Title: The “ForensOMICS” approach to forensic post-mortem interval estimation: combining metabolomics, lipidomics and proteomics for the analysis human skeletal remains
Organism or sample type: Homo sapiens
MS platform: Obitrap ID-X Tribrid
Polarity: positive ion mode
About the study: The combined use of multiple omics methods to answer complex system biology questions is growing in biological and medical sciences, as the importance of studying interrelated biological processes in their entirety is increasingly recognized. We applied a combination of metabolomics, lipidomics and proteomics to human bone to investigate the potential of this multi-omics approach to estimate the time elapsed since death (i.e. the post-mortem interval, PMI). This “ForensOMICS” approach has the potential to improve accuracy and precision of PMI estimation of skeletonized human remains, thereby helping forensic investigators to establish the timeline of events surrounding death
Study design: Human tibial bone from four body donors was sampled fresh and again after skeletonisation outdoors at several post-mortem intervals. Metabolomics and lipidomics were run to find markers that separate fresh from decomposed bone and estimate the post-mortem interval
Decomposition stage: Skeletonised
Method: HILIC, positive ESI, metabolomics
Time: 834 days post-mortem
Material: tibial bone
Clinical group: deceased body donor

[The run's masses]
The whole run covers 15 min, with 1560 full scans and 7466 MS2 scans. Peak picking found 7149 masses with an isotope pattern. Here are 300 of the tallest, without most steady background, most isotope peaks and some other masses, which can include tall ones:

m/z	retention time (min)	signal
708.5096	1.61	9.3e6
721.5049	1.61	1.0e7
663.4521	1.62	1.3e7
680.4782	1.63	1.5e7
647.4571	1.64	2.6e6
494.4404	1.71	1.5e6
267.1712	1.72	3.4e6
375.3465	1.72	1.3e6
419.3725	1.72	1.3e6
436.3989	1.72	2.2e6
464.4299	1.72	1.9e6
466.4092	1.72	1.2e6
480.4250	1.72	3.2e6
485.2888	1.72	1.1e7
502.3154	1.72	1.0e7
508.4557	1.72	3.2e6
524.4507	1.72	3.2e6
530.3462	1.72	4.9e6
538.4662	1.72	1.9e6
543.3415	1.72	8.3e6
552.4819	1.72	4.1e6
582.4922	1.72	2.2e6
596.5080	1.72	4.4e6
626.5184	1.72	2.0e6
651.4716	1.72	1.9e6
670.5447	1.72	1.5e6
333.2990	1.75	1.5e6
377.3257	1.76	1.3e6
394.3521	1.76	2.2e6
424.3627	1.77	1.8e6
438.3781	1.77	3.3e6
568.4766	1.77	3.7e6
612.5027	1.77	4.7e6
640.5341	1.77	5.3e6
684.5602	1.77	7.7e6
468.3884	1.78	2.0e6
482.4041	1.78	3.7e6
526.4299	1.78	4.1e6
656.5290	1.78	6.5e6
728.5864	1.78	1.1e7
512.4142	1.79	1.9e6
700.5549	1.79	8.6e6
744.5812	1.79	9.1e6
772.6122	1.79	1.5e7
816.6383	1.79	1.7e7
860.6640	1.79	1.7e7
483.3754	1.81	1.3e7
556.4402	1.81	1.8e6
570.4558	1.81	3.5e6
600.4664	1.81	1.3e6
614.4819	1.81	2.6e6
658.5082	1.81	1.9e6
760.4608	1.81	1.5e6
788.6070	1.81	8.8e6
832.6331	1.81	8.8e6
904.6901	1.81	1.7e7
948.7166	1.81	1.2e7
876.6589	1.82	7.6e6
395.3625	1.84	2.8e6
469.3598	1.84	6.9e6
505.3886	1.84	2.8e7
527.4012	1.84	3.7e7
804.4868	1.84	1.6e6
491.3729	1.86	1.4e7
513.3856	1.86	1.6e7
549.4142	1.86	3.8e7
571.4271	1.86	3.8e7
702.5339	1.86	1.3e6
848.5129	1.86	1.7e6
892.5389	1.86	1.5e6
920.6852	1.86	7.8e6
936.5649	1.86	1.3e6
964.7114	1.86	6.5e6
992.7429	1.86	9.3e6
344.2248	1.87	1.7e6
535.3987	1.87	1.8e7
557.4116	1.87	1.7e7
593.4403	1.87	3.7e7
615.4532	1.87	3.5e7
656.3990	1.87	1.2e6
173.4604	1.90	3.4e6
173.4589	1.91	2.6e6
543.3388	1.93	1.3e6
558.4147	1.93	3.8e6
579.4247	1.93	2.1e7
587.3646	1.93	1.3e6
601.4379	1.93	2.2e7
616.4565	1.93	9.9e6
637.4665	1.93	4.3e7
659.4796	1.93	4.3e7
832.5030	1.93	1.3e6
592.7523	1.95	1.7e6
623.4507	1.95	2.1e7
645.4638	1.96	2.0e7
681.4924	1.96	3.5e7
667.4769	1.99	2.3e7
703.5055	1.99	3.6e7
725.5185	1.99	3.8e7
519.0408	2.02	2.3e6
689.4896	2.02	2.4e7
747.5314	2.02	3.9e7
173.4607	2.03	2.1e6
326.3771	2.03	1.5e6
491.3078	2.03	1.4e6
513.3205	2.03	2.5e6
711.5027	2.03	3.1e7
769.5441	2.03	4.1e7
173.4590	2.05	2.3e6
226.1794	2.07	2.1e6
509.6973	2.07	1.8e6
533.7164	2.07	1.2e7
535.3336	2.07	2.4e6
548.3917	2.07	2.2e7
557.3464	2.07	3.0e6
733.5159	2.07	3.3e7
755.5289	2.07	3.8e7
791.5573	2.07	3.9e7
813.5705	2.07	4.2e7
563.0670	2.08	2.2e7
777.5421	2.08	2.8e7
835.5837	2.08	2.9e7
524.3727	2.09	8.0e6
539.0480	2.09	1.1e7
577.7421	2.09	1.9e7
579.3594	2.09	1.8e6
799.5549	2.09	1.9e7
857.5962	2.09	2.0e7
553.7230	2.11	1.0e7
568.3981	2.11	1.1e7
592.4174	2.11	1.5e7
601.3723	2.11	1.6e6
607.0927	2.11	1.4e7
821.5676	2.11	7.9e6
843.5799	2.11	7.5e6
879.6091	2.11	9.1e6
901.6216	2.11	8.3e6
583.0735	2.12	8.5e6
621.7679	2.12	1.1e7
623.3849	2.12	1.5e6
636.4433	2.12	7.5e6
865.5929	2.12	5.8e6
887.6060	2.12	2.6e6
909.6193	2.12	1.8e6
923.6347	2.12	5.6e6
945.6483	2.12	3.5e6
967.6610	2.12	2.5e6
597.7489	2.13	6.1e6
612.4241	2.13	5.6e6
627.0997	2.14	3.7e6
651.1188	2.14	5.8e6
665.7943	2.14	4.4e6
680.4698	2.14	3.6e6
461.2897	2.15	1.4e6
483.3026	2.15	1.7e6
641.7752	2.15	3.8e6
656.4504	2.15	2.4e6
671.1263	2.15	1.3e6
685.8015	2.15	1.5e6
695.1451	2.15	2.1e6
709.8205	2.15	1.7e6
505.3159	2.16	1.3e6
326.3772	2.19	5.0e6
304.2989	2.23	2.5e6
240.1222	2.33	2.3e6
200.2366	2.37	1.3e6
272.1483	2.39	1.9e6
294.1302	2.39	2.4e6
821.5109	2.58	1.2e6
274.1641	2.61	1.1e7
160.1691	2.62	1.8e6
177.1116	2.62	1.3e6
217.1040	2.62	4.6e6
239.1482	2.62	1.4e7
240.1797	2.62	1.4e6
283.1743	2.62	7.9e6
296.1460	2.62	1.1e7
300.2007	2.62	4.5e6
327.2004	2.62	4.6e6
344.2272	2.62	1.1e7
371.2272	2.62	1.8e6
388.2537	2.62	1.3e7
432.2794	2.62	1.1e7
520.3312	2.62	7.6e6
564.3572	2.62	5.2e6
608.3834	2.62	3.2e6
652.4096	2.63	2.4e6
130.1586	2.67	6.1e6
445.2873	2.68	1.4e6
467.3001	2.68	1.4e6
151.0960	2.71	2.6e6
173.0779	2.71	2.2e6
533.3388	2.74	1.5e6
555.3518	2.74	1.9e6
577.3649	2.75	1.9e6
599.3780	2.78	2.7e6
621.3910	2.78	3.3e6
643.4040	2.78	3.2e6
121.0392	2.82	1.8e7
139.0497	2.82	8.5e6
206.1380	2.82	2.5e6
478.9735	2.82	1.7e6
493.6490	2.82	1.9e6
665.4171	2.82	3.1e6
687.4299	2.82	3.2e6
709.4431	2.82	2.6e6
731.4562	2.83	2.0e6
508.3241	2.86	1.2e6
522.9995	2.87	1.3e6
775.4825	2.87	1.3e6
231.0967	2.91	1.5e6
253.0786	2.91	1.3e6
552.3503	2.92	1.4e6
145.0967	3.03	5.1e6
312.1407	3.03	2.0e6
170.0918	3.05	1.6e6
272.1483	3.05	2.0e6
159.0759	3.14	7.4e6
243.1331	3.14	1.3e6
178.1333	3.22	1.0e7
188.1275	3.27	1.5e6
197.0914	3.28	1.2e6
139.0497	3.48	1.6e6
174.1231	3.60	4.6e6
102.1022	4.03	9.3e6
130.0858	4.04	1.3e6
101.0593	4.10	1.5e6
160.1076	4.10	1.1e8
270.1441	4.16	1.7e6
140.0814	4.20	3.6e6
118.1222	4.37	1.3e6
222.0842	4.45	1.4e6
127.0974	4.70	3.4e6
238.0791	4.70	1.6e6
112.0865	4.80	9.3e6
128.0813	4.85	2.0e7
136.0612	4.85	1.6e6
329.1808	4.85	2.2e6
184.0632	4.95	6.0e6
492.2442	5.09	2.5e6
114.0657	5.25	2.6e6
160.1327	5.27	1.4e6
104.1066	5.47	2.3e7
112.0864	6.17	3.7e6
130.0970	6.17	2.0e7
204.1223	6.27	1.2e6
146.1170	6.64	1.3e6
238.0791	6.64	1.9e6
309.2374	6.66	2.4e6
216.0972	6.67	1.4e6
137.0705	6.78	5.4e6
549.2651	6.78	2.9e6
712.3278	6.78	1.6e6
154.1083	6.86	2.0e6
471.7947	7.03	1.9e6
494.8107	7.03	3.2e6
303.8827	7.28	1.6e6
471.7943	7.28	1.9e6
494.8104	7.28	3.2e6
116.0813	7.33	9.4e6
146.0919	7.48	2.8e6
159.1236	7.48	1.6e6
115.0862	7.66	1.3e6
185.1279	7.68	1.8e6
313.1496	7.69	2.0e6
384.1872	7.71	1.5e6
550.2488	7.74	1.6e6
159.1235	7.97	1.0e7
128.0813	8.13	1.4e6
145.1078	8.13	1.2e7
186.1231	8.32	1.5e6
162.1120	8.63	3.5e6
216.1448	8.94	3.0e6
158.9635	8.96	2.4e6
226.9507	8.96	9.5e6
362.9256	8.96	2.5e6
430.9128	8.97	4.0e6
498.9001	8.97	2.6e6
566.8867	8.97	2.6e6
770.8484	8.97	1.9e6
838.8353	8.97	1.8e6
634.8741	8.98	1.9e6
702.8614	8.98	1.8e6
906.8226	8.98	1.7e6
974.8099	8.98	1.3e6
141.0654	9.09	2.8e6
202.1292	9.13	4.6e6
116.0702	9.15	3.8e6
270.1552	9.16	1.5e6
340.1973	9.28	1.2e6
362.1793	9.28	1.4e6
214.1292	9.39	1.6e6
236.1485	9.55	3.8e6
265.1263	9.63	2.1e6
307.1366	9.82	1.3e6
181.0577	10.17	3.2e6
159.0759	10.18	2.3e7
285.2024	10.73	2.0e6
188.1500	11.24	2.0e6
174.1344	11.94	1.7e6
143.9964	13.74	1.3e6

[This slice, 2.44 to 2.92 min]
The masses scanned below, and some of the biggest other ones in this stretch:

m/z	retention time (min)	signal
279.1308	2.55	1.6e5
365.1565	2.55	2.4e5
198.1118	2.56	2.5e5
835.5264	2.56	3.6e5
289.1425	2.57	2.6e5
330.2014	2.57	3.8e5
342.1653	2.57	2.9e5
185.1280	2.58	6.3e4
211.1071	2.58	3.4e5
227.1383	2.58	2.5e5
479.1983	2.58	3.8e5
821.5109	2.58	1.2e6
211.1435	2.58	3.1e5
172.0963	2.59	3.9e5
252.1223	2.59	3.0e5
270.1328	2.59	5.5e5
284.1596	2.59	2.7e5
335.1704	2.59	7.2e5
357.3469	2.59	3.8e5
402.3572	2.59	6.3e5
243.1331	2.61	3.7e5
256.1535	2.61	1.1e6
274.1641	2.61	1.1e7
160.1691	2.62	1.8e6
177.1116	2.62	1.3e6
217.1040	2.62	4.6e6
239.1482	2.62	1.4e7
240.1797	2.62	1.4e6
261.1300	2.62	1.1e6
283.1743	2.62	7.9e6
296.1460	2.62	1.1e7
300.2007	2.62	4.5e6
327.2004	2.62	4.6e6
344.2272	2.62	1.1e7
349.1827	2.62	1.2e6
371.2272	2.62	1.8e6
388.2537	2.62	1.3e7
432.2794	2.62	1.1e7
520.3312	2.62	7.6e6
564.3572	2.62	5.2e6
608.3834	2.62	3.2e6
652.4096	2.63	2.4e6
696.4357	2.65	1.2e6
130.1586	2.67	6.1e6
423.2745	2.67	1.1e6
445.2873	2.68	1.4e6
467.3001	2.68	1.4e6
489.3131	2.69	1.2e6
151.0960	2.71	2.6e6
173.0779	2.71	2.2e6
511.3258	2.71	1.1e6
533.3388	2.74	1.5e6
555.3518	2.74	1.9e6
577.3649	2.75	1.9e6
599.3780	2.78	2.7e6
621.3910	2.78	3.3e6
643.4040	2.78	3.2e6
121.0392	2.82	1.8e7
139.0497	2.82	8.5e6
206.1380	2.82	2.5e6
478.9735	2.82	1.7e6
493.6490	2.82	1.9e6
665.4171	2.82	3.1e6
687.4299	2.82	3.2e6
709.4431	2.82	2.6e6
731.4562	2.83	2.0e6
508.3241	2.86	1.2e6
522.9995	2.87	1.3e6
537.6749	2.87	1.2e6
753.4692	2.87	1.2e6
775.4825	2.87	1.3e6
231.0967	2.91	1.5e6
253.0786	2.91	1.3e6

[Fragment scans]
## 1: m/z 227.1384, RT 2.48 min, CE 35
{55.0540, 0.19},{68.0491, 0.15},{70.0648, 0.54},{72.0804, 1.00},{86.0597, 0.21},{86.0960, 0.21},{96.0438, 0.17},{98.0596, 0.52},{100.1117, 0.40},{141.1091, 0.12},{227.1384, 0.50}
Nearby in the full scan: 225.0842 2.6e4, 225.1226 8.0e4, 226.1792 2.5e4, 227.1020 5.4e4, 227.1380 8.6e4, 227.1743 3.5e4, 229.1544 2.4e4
Ion C11H19N2O3+, likely [M+H]+ of C11H18N2O3; structure open. (p = 0.79) Class: Carboxylic acids and derivatives. The spectrum may be mixed.
Peak formulas, by exact mass: 227.1384 precursor | 100.1117 C6H14N+ | 98.0596 C5H8NO+ | 96.0438 C5H6NO+ | 86.0960 C5H12N+ | 86.0597 C4H8NO+ | 72.0804 C4H10N+ | 70.0648 C4H8N+ | 68.0491 C4H6N+ | 55.0540 C4H7+

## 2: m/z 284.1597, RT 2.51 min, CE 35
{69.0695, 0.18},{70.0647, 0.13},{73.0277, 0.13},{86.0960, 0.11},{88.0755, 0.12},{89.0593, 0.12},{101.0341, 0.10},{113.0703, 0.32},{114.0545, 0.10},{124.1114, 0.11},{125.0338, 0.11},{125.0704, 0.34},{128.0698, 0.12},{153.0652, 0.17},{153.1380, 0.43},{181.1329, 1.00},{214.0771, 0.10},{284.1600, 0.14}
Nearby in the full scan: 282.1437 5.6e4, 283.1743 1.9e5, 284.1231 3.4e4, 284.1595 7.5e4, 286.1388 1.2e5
Best ion formula, uncertain: C13H22N3O4+. Another ion of the same compound would help confirm this. (p = 0.64).
Peak formulas, by exact mass: 284.1600 precursor | 181.1329 C10H17N2O+ | 153.1380 C9H17N2+ | 153.0652 C7H9N2O2+ | 128.0698 C6H10NO2+ | 125.0704 C6H9N2O+ | 125.0338 C5H5N2O2+ | 124.1114 C8H14N+ | 114.0545 C5H8NO2+ | 113.0703 C5H9N2O+ | 101.0341 C3H5N2O2+ | 89.0593 C4H9O2+ | 88.0755 C4H10NO+ | 86.0960 C5H12N+ | 73.0277 C3H5O2+ | 70.0647 C4H8N+ | 69.0695 C5H9+

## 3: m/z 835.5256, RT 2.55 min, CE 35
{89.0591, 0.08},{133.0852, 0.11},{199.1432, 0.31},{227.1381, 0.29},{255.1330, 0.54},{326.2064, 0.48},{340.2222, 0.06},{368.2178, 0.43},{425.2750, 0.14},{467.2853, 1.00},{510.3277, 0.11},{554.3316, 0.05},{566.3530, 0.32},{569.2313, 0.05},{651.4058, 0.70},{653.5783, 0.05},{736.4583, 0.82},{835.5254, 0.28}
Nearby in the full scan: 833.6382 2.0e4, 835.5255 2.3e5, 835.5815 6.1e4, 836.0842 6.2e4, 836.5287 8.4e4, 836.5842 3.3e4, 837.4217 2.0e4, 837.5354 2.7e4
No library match. Formula: undetermined.

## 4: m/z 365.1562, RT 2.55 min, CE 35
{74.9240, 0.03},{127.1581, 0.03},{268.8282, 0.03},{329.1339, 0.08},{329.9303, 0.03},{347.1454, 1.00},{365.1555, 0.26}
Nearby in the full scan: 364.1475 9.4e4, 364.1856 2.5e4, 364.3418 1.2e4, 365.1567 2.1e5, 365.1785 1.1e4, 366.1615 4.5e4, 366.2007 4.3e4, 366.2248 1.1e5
[M+K]+ of C14H30O8, probably heptaethylene glycol, OCCOCCOCCOCCOCCOCCOCCO. Another ion of the same compound would help confirm this. (p = 0.88).
Peak formulas, by exact mass: 365.1555 precursor | 347.1454 C14H28KO7+ (H2O lost) | 329.1339 C14H26KO6+ (2 H2O lost)

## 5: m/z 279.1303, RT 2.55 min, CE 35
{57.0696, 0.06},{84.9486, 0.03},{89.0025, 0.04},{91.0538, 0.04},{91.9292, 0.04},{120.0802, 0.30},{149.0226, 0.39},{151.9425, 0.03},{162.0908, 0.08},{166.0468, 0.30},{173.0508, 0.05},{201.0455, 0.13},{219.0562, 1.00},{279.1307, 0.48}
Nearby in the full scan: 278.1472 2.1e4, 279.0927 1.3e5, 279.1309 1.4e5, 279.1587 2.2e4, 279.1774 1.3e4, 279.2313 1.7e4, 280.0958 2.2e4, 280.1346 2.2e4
The ion is C12H20N2NaO4+. Another ion of the same compound would help confirm this. The spectrum may be mixed.

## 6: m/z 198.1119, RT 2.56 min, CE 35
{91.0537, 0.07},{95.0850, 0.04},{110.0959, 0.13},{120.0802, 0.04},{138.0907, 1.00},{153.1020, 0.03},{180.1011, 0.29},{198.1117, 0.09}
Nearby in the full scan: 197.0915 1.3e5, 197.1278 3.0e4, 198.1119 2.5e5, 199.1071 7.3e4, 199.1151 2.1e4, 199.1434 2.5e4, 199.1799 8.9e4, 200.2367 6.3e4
Ion C10H16NO3+, likely [M+H]+ of C10H15NO3; structure open. (p = 0.96).
Peak formulas, by exact mass: 198.1117 precursor | 180.1011 C10H14NO2+ (H2O lost) | 138.0907 C8H12NO+ (C2H4O2 lost) | 110.0959 C7H12N+ (C3H4O3 lost) | 91.0537 C7H7+

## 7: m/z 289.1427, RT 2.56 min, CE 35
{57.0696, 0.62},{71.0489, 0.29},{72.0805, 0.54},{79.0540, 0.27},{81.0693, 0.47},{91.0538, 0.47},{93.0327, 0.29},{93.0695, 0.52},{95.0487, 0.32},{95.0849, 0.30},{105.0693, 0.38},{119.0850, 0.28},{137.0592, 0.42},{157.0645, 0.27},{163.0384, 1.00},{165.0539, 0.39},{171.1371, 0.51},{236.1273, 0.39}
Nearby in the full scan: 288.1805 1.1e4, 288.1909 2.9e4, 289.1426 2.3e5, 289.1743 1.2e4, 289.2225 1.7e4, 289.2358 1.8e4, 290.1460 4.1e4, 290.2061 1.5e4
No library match. Formula: undetermined.

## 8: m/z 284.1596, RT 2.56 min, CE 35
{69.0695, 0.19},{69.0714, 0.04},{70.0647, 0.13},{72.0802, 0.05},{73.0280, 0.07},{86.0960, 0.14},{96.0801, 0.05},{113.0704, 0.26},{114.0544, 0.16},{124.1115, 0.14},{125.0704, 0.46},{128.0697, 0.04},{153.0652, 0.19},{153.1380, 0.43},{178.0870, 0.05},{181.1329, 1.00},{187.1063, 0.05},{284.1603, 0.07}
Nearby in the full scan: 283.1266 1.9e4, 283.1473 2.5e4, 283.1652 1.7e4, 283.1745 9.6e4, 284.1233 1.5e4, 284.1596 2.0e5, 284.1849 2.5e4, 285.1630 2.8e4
Best ion formula, uncertain: C13H22N3O4+. Another ion of the same compound would help confirm this. (p = 0.70).
Peak formulas, by exact mass: 284.1603 precursor | 187.1063 C8H15N2O3+ (C5H7NO lost) | 181.1329 C10H17N2O+ | 153.1380 C9H17N2+ | 153.0652 C7H9N2O2+ | 128.0697 C6H10NO2+ | 125.0704 C6H9N2O+ | 124.1115 C8H14N+ | 114.0544 C5H8NO2+ | 113.0704 C5H9N2O+ | 96.0801 C6H10N+ | 86.0960 C5H12N+ | 73.0280 C3H5O2+ | 72.0802 C4H10N+ | 70.0647 C4H8N+ | 69.0695 C5H9+

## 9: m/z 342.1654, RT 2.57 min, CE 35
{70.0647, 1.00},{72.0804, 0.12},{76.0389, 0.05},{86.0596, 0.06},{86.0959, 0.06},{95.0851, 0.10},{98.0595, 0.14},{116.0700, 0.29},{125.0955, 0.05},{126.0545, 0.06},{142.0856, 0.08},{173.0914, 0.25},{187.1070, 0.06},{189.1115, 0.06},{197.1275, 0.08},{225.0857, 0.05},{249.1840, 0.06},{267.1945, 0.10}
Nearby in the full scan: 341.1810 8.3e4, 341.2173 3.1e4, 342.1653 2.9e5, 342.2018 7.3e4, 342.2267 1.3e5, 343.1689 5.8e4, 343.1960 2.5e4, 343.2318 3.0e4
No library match. Tentative formulas, best first: C15H24N3O6+, score 0.15.

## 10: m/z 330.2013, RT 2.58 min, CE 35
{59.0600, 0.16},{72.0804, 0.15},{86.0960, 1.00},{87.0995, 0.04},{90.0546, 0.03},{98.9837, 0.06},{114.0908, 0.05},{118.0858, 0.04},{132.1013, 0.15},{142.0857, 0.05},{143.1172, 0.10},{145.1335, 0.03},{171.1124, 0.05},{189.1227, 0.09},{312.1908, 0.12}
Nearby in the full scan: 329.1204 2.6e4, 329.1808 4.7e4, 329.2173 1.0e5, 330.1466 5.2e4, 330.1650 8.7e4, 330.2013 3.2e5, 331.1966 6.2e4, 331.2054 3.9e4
Ion C15H28N3O5+, likely [M+H]+ of C15H27N3O5; structure open. (p = 0.96).
Peak formulas, by exact mass: 312.1908 C15H26N3O4+ (H2O lost) | 189.1227 C8H17N2O3+ | 171.1124 C8H15N2O2+ | 143.1172 C7H15N2O+ | 142.0857 C7H12NO2+ | 132.1013 C6H14NO2+ | 114.0908 C6H12NO+ | 86.0960 C5H12N+ | 72.0804 C4H10N+ | 59.0600 C2H7N2+

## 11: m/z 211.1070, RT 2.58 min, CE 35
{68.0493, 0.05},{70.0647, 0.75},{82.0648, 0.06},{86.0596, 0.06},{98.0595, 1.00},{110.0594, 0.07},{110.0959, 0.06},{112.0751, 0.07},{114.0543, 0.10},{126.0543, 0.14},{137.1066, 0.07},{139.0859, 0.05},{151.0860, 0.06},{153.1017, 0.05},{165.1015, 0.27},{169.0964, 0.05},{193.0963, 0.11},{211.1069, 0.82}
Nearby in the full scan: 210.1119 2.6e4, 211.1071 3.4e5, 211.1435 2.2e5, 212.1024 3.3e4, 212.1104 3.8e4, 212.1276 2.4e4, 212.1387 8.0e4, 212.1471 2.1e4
The ion is C10H15N2O3+. (p = 0.99). Class: Carboxylic acids and derivatives.
Peak formulas, by exact mass: 211.1069 precursor | 193.0963 C10H13N2O2+ (H2O lost) | 169.0964 C8H13N2O2+ (C2H2O lost) | 165.1015 C9H13N2O+ (CH2O2 lost) | 153.1017 C8H13N2O+ (C2H2O2 lost) | 151.0860 C8H11N2O+ (C2H4O2 lost) | 139.0859 C7H11N2O+ (C3H4O2 lost) | 137.1066 C8H13N2+ (C2H2O3 lost) | 126.0543 C6H8NO2+ (C4H7NO lost) | 114.0543 C5H8NO2+ (C5H7NO lost) | 112.0751 C6H10NO+ (C4H5NO2 lost) | 110.0959 C7H12N+ | 110.0594 C6H8NO+ | 98.0595 C5H8NO+ | 86.0596 C4H8NO+ | 82.0648 C5H8N+ | 70.0647 C4H8N+ | 68.0493 C4H6N+

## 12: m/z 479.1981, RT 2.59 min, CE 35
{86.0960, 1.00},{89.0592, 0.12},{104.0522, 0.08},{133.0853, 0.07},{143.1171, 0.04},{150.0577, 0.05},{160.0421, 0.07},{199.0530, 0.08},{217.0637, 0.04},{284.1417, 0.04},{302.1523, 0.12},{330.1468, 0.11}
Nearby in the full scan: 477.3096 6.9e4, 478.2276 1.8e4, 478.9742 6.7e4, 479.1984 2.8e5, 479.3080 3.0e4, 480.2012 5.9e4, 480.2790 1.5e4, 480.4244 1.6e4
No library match. Tentative formulas, best first: C27H31N2O4S+, score 0.74. Top candidate: [M+H]+ of C27H30N2O4S. Assuming C27H31N2O4S+: fragments: 330.1468 C22H20NO2+, 302.1523 C21H20NO+, 284.1417 C21H18N+, 160.0421 C6H10NO2S+, 150.0577 C5H12NO2S+, 104.0522 C4H10NS+, 86.0960 C5H12N+.

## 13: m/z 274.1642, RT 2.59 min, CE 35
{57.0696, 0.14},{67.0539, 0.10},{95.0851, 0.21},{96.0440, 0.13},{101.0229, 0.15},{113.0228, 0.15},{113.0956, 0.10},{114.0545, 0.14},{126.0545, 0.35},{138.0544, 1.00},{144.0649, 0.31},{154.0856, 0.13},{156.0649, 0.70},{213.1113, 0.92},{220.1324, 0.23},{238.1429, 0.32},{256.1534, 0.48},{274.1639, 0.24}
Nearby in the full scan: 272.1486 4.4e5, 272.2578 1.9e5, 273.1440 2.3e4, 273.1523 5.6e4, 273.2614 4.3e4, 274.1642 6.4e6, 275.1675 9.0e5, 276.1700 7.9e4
The ion is C13H24NO5+. (p = 0.92).
Peak formulas, by exact mass: 274.1639 precursor | 256.1534 C13H22NO4+ (H2O lost) | 238.1429 C13H20NO3+ (2 H2O lost) | 220.1324 C13H18NO2+ (3 H2O lost) | 213.1113 C11H17O4+ (C2H7NO lost) | 156.0649 C7H10NO3+ | 154.0856 C8H12NO2+ | 144.0649 C6H10NO3+ | 138.0544 C7H8NO2+ | 126.0545 C6H8NO2+ | 114.0545 C5H8NO2+ | 113.0956 C7H13O+ | 113.0228 C5H5O3+ | 101.0229 C4H5O3+ | 96.0440 C5H6NO+ | 95.0851 C7H11+ | 67.0539 C5H7+ | 57.0696 C4H9+

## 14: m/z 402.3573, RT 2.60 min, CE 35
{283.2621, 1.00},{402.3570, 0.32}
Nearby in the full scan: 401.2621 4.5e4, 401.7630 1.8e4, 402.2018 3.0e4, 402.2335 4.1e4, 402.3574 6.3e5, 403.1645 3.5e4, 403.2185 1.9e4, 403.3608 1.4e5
The ion is C23H48NO4+. This scan alone may not settle the call. (p = 0.95).
Structure candidates for C23H48NO4 [M]+, most likely first: 2-hexadecanoyloxyethyl-bis(2-hydroxyethyl)-methylazanium, CCCCCCCCCCCCCCCC(=O)OCC[N+](C)(CCO)CCO (0.33) | not listed (0.67)
Peak formulas, by exact mass: 402.3570 precursor | 283.2621 C18H35O2+

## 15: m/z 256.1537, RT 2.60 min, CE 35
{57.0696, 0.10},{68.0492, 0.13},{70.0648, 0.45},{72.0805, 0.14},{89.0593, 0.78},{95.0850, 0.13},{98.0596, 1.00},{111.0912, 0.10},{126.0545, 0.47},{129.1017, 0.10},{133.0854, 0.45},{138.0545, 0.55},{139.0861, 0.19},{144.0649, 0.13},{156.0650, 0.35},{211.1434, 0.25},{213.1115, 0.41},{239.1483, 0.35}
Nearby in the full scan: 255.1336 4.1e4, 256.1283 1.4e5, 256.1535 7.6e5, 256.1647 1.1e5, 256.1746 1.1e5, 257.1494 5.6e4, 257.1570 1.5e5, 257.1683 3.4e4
Comes out with scan 13, and the two masses fit one molecule, C13H23NO5, as [M+H]+ there and [M+H-H2O]+ here. So this ion is probably C13H22NO4+.
Peak formulas, by exact mass: 213.1115 C11H17O4+ (C2H5N lost) | 156.0650 C7H10NO3+ | 144.0649 C6H10NO3+ | 138.0545 C7H8NO2+ | 133.0854 C6H13O3+ | 126.0545 C6H8NO2+ | 98.0596 C5H8NO+ | 95.0850 C7H11+ | 89.0593 C4H9O2+ | 72.0805 C4H10N+ | 70.0648 C4H8N+ | 68.0492 C4H6N+ | 57.0696 C4H9+

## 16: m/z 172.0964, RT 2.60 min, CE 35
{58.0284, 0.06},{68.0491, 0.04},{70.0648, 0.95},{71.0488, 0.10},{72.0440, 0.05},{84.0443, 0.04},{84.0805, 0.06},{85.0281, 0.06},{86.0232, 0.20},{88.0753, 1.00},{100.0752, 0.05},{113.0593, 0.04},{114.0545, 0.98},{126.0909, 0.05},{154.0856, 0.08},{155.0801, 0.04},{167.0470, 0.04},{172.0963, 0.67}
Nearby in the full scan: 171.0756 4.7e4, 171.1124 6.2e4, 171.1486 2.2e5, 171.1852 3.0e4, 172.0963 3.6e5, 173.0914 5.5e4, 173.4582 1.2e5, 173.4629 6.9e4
The ion is C8H14NO3+. (p = 1.00).
Peak formulas, by exact mass: 172.0963 precursor | 154.0856 C8H12NO2+ (H2O lost) | 126.0909 C7H12NO+ (CH2O2 lost) | 114.0545 C5H8NO2+ (C3H6O lost) | 113.0593 C6H9O2+ (C2H5NO lost) | 100.0752 C5H10NO+ (C3H4O2 lost) | 88.0753 C4H10NO+ (C4H4O2 lost) | 86.0232 C3H4NO2+ (C5H10O lost) | 85.0281 C4H5O2+ (C4H9NO lost) | 84.0805 C5H10N+ (C3H4O3 lost) | 84.0443 C4H6NO+ (C4H8O2 lost) | 72.0440 C3H6NO+ | 71.0488 C4H7O+ | 70.0648 C4H8N+ | 68.0491 C4H6N+ | 58.0284 C2H4NO+

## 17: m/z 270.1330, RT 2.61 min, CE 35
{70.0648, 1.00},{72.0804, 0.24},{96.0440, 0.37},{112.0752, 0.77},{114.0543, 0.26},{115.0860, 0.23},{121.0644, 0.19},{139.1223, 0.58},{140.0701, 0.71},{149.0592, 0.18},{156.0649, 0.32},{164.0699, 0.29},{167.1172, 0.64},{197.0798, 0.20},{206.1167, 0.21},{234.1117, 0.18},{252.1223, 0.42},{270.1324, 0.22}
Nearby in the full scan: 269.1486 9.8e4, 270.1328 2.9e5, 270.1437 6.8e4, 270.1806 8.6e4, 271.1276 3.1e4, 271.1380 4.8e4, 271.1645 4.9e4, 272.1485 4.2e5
Best ion formula, uncertain: C13H20NO5+. (p = 0.77).
Peak formulas, by exact mass: 270.1324 precursor | 252.1223 C13H18NO4+ (H2O lost) | 234.1117 C13H16NO3+ (2 H2O lost) | 206.1167 C12H16NO2+ (CH2O2 + H2O lost) | 197.0798 C10H13O4+ (C3H7NO lost) | 164.0699 C9H10NO2+ | 156.0649 C7H10NO3+ | 149.0592 C9H9O2+ | 140.0701 C7H10NO2+ | 121.0644 C8H9O+ | 114.0543 C5H8NO2+ | 112.0752 C6H10NO+ | 96.0440 C5H6NO+ | 72.0804 C4H10N+ | 70.0648 C4H8N+

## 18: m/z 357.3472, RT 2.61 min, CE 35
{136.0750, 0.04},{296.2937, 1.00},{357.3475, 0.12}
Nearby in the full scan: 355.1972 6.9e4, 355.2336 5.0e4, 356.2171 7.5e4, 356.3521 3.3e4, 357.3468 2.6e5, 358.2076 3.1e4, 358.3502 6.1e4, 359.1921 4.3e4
Ion C21H45N2O2+, likely [M+H]+ of C21H44N2O2; structure open. (p = 0.92).
Structure candidates for C21H44N2O2 [M+H]+, most likely first: 3-(hexadecanoylamino)-N,N-dimethylpropan-1-amine oxide, CCCCCCCCCCCCCCCC(=O)NCCC[N+](C)(C)[O-] (0.25) | N-[3-(2-hydroxyethylamino)propyl]hexadecanamide, CCCCCCCCCCCCCCCC(=O)NCCCNCCO (0.06) | not listed (0.69)
Peak formulas, by exact mass: 357.3475 precursor | 296.2937 C19H38NO+ (C2H7NO lost)

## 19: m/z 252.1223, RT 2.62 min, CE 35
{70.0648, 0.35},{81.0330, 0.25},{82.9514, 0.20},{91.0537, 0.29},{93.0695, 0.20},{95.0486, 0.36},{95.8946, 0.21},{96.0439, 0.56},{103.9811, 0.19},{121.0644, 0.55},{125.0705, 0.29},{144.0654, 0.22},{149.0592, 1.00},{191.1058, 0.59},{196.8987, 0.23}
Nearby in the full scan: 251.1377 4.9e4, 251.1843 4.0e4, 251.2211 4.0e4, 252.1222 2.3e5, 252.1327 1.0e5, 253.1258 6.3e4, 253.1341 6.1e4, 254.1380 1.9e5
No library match. Tentative formulas, best first: C13H18NO4+, score 0.59. Assuming C13H18NO4+: peaks explained: 191.1058 C12H15O2+, 149.0592 C9H9O2+, 144.0654 C6H10NO3+, 121.0644 C8H9O+, 96.0439 C5H6NO+, 95.0486 C6H7O+, 93.0695 C7H9+, 91.0537 C7H7+, 81.0330 C5H5O+, 70.0648 C4H8N+.

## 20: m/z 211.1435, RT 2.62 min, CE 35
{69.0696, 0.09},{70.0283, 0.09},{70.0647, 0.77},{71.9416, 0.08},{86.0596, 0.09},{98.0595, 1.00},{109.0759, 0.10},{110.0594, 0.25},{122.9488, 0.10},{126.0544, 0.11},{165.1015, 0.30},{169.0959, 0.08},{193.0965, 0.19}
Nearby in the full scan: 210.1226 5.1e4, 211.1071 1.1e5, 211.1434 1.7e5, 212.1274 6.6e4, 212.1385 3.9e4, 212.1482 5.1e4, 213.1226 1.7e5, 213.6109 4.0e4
The ion is C11H19N2O2+. (p = 1.00). Class: Carboxylic acids and derivatives.
Peak formulas, by exact mass: 169.0959 C8H13N2O2+ (C3H6 lost) | 165.1015 C9H13N2O+ (C2H6O lost) | 126.0544 C6H8NO2+ (C5H11N lost) | 110.0594 C6H8NO+ | 109.0759 C6H9N2+ | 98.0595 C5H8NO+ | 86.0596 C4H8NO+ | 70.0647 C4H8N+ | 70.0283 C3H4NO+ | 69.0696 C5H9+

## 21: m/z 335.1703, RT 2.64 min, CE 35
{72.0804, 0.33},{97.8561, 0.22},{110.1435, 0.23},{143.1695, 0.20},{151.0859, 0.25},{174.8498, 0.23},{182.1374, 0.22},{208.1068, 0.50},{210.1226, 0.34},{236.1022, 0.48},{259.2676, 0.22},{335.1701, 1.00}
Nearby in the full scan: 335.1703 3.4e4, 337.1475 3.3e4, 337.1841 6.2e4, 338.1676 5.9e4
Best ion formula, uncertain: C16H23N4O4+. (p = 0.68).
Structure candidates for C16H22N4O4 [M+H]+, most likely first: CC(C)C(N)C(=O)N1CCCC1C(=O)Nc1ccc([N+](=O)[O-])cc1 (0.11) | not listed (0.89)
Peak formulas, by exact mass: 335.1701 precursor | 236.1022 C11H14N3O3+ (C5H9NO lost) | 210.1226 C10H16N3O2+ | 208.1068 C10H14N3O2+ | 151.0859 C8H11N2O+ | 72.0804 C4H10N+

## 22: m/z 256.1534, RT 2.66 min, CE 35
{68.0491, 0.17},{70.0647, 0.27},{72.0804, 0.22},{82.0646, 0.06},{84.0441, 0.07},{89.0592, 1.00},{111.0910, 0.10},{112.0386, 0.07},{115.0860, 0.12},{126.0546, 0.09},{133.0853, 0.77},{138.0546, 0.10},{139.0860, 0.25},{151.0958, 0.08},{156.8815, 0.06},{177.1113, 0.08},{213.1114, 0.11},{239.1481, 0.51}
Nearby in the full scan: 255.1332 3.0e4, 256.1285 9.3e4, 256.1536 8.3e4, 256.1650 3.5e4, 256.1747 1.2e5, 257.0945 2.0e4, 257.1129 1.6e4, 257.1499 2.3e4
Elutes with scan 13, and together they fit one molecule, C13H23NO5, as [M+H]+ there and [M+H-H2O]+ here. That would make the ion C13H22NO4+.
Peak formulas, by exact mass: 213.1114 C11H17O4+ (C2H5N lost) | 177.1113 C8H17O4+ (C5H5N lost) | 151.0958 C6H15O4+ | 138.0546 C7H8NO2+ | 133.0853 C6H13O3+ | 126.0546 C6H8NO2+ | 112.0386 C5H6NO2+ | 89.0592 C4H9O2+ | 84.0441 C4H6NO+ | 82.0646 C5H8N+ | 72.0804 C4H10N+ | 70.0647 C4H8N+ | 68.0491 C4H6N+

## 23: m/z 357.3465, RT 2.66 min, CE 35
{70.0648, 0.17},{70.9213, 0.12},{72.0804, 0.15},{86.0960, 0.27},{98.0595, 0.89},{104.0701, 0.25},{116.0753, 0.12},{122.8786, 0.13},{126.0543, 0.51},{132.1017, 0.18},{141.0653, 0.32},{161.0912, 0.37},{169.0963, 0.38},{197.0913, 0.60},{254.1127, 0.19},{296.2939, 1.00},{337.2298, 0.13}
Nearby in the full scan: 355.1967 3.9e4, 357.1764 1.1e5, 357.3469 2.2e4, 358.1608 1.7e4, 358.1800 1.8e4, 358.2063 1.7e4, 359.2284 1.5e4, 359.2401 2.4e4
Best ion formula, uncertain: C21H45N2O2+. This scan alone may not settle the call. (p = 0.72) The spectrum may be mixed.
Structure candidates for C21H44N2O2 [M+H]+, most likely first: 3-(hexadecanoylamino)-N,N-dimethylpropan-1-amine oxide, CCCCCCCCCCCCCCCC(=O)NCCC[N+](C)(C)[O-] (0.12) | not listed (0.88)
Peak formulas, by exact mass: 296.2939 C19H38NO+ (C2H7NO lost) | 132.1017 C6H14NO2+ | 104.0701 C4H10NO2+ | 98.0595 C5H8NO+ | 86.0960 C5H12N+ | 72.0804 C4H10N+ | 70.0648 C4H8N+

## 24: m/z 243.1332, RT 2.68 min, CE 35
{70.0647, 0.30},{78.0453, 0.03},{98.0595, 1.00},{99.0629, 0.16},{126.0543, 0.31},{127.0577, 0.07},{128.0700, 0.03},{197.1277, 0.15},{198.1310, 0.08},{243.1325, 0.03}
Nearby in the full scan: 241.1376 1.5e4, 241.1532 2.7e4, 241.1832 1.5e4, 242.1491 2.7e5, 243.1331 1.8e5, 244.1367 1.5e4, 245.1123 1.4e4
Ion C11H19N2O4+, likely [M+H]+ of C11H18N2O4; structure open. (p = 0.99). Class: Carboxylic acids and derivatives.
Structure candidates for C11H18N2O4 [M+H]+, most likely first: CC(C)C(NC(=O)CN1CCCC1=O)C(=O)O (0.08) | CC(C)C(NC(=O)C1CCCN1C=O)C(=O)O (in silico) (0.05) | not listed (0.87)
Peak formulas, by exact mass: 243.1325 precursor | 197.1277 C10H17N2O2+ (CH2O2 lost) | 126.0543 C6H8NO2+ | 98.0595 C5H8NO+ | 70.0647 C4H8N+

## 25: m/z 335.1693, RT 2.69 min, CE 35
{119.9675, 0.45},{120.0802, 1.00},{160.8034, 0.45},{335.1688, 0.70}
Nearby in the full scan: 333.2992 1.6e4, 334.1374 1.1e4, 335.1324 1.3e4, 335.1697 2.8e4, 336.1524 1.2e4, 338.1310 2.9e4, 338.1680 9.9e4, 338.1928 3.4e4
Ion C16H23N4O4+, likely [M+H]+ of C16H22N4O4; structure open. This scan alone may not settle the call. (p = 0.71).
Peak formulas, by exact mass: 335.1688 precursor | 120.0802 C8H10N+

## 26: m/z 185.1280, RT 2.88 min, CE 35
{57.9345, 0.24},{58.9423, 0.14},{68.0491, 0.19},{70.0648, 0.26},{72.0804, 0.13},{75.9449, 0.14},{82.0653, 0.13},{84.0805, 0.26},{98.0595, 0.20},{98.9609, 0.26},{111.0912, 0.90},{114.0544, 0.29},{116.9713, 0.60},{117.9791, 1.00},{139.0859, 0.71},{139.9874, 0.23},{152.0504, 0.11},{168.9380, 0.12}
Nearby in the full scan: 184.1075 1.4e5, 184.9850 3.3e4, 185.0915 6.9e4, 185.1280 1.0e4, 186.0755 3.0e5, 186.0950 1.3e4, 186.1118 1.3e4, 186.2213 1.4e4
Ion C9H17N2O2+, likely [M+H]+ of C9H16N2O2; structure open. This scan alone may not settle the call. (p = 0.76) The spectrum may be mixed.
Structure candidates for C9H16N2O2 [M+H]+, most likely first: N-[3-(2-oxopyrrolidin-1-yl)propyl]acetamide, CC(=O)NCCCN1CCCC1=O (0.25) | not listed (0.75)
Peak formulas, by exact mass: 139.0859 C7H11N2O+ (C2H6O lost) | 114.0544 C5H8NO2+ (C4H9N lost) | 111.0912 C6H11N2+ (C3H6O2 lost) | 98.0595 C5H8NO+ (C4H9NO lost) | 84.0805 C5H10N+ | 82.0653 C5H8N+ | 72.0804 C4H10N+ | 70.0648 C4H8N+ | 68.0491 C4H6N+

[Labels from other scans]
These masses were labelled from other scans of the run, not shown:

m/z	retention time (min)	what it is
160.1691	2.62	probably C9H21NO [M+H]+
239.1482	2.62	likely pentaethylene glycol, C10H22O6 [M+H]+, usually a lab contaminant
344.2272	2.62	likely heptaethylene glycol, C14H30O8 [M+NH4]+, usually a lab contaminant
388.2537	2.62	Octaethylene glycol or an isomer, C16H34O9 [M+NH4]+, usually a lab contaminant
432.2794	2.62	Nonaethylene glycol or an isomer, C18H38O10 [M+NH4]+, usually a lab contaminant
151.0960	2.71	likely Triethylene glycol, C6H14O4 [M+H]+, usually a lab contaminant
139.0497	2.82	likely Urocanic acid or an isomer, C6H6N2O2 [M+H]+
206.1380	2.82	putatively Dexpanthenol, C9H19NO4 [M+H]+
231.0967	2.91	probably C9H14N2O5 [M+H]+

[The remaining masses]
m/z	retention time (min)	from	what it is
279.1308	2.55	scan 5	probably C12H20N2NaO4+ (the spectrum may be mixed)
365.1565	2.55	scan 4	likely heptaethylene glycol, C14H30O8 [M+K]+, usually a lab contaminant
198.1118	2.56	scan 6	probably C10H15NO3 [M+H]+
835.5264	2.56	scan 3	unassigned
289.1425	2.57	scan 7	unassigned
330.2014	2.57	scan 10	probably C15H27N3O5 [M+H]+
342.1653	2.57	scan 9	unassigned
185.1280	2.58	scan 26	probably C9H16N2O2 [M+H]+ (the spectrum may be mixed)
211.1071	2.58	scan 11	C10H15N2O3+
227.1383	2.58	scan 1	probably C11H18N2O3 [M+H]+ (the spectrum may be mixed)
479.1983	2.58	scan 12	unassigned
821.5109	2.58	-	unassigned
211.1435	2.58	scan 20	C11H19N2O2+
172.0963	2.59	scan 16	C8H14NO3+
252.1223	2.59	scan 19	unassigned
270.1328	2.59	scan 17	tentatively C13H20NO5+
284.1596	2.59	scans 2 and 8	tentatively C13H22N3O4+
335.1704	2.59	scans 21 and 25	probably C16H22N4O4 [M+H]+
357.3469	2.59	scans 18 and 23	probably C21H44N2O2 [M+H]+
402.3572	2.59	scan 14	probably C23H48NO4+
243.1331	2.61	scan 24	probably C11H18N2O4 [M+H]+
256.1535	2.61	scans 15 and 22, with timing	probably [M+H-H2O]+ of the molecule that gives 274.1641 (C13H23NO5)
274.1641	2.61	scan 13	C13H24NO5+, which with 296.1460 and 256.1535 fits [M+H]+ of C13H23NO5
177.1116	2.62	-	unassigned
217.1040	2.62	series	likely a PEG-type polymer or detergent, one of a series 44.026 Da apart in neutral mass
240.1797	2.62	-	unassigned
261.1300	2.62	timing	probably [M+Na]+ of the molecule that gives 239.1482 (likely pentaethylene glycol), usually a lab contaminant
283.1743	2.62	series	likely a PEG-type polymer or detergent, one of a series 44.026 Da apart in neutral mass
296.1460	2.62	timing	probably [M+Na]+ of the molecule that gives 274.1641 (C13H23NO5)
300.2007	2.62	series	likely a PEG-type polymer or detergent, one of a series 44.026 Da apart in neutral mass
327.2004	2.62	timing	probably [M+H]+ of the molecule that gives 344.2272 (likely heptaethylene glycol), usually a lab contaminant
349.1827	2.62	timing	probably [M+Na]+ of the molecule that gives 344.2272 (likely heptaethylene glycol), usually a lab contaminant
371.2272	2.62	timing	probably [M+H]+ of the molecule that gives 388.2537 (Octaethylene glycol or an isomer), usually a lab contaminant
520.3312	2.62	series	likely a PEG-type polymer or detergent, one of a series 44.026 Da apart in neutral mass
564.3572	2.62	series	likely a PEG-type polymer or detergent, one of a series 44.026 Da apart in neutral mass
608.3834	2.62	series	likely a PEG-type polymer or detergent, one of a series 44.026 Da apart in neutral mass
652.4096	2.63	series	likely a PEG-type polymer or detergent, one of a series 44.026 Da apart in neutral mass
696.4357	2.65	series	likely a PEG-type polymer or detergent, one of a series 44.026 Da apart in neutral mass
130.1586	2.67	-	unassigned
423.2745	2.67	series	likely a PEG-type polymer or detergent, one of a series 44.026 Da apart in neutral mass
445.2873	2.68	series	likely a PEG-type polymer or detergent, one of a series 44.026 Da apart in neutral mass
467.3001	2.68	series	likely a PEG-type polymer or detergent, one of a series 44.026 Da apart in neutral mass
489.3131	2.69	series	likely a PEG-type polymer or detergent, one of a series 44.026 Da apart in neutral mass
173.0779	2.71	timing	probably [M+Na]+ of the molecule that gives 151.0960 (likely Triethylene glycol), usually a lab contaminant
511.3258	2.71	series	likely a PEG-type polymer or detergent, one of a series 44.026 Da apart in neutral mass
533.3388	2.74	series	likely a PEG-type polymer or detergent, one of a series 44.026 Da apart in neutral mass
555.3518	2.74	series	likely a PEG-type polymer or detergent, one of a series 44.026 Da apart in neutral mass
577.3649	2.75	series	likely a PEG-type polymer or detergent, one of a series 44.026 Da apart in neutral mass
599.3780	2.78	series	likely a PEG-type polymer or detergent, one of a series 44.026 Da apart in neutral mass
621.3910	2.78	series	likely a PEG-type polymer or detergent, one of a series 44.026 Da apart in neutral mass
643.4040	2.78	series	likely a PEG-type polymer or detergent, one of a series 44.026 Da apart in neutral mass
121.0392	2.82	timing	probably [M+H-H2O]+ of the molecule that gives 139.0497 (likely Urocanic acid or an isomer)
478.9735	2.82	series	likely a PEG-type polymer or detergent, one of a series 44.026 Da apart in neutral mass
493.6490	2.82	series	likely a PEG-type polymer or detergent, one of a series 44.026 Da apart in neutral mass
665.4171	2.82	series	likely a PEG-type polymer or detergent, one of a series 44.026 Da apart in neutral mass
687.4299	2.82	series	likely a PEG-type polymer or detergent, one of a series 44.026 Da apart in neutral mass
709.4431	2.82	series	likely a PEG-type polymer or detergent, one of a series 44.026 Da apart in neutral mass
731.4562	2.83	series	likely a PEG-type polymer or detergent, one of a series 44.026 Da apart in neutral mass
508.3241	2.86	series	likely a PEG-type polymer or detergent, one of a series 44.026 Da apart in neutral mass
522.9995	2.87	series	likely a PEG-type polymer or detergent, one of a series 44.026 Da apart in neutral mass
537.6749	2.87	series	likely a PEG-type polymer or detergent, one of a series 44.026 Da apart in neutral mass
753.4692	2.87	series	likely a PEG-type polymer or detergent, one of a series 44.026 Da apart in neutral mass
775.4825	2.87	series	likely a PEG-type polymer or detergent, one of a series 44.026 Da apart in neutral mass
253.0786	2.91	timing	probably [M+Na]+ of the molecule that gives 231.0967 (C9H14N2O5)

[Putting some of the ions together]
- At 2.61 min, 3 masses probably come from one molecule, C13H23NO5: 274.1641 [M+H]+, 296.1460 [M+Na]+ and 256.1535 [M+H-H2O]+.
- At 2.62 min, 2 masses probably come from one molecule, likely pentaethylene glycol (C10H22O6), usually a lab contaminant: 239.1482 [M+H]+ and 261.1300 [M+Na]+.
- At 2.62 min, 2 masses probably come from one molecule, Octaethylene glycol or an isomer (C16H34O9), usually a lab contaminant: 388.2537 [M+NH4]+ and 371.2272 [M+H]+.
- At 2.62 min, 3 masses probably come from one molecule, likely heptaethylene glycol (C14H30O8), usually a lab contaminant: 344.2272 [M+NH4]+, 327.2004 [M+H]+ and 349.1827 [M+Na]+.
- At 2.71 min, 2 masses probably come from one molecule, likely Triethylene glycol (C6H14O4), usually a lab contaminant: 151.0960 [M+H]+ and 173.0779 [M+Na]+.
- At 2.82 min, 2 masses probably come from one molecule, likely Urocanic acid or an isomer (C6H6N2O2): 139.0497 [M+H]+ and 121.0392 [M+H-H2O]+.
- At 2.91 min, 2 masses probably come from one molecule, C9H14N2O5: 231.0967 [M+H]+ and 253.0786 [M+Na]+.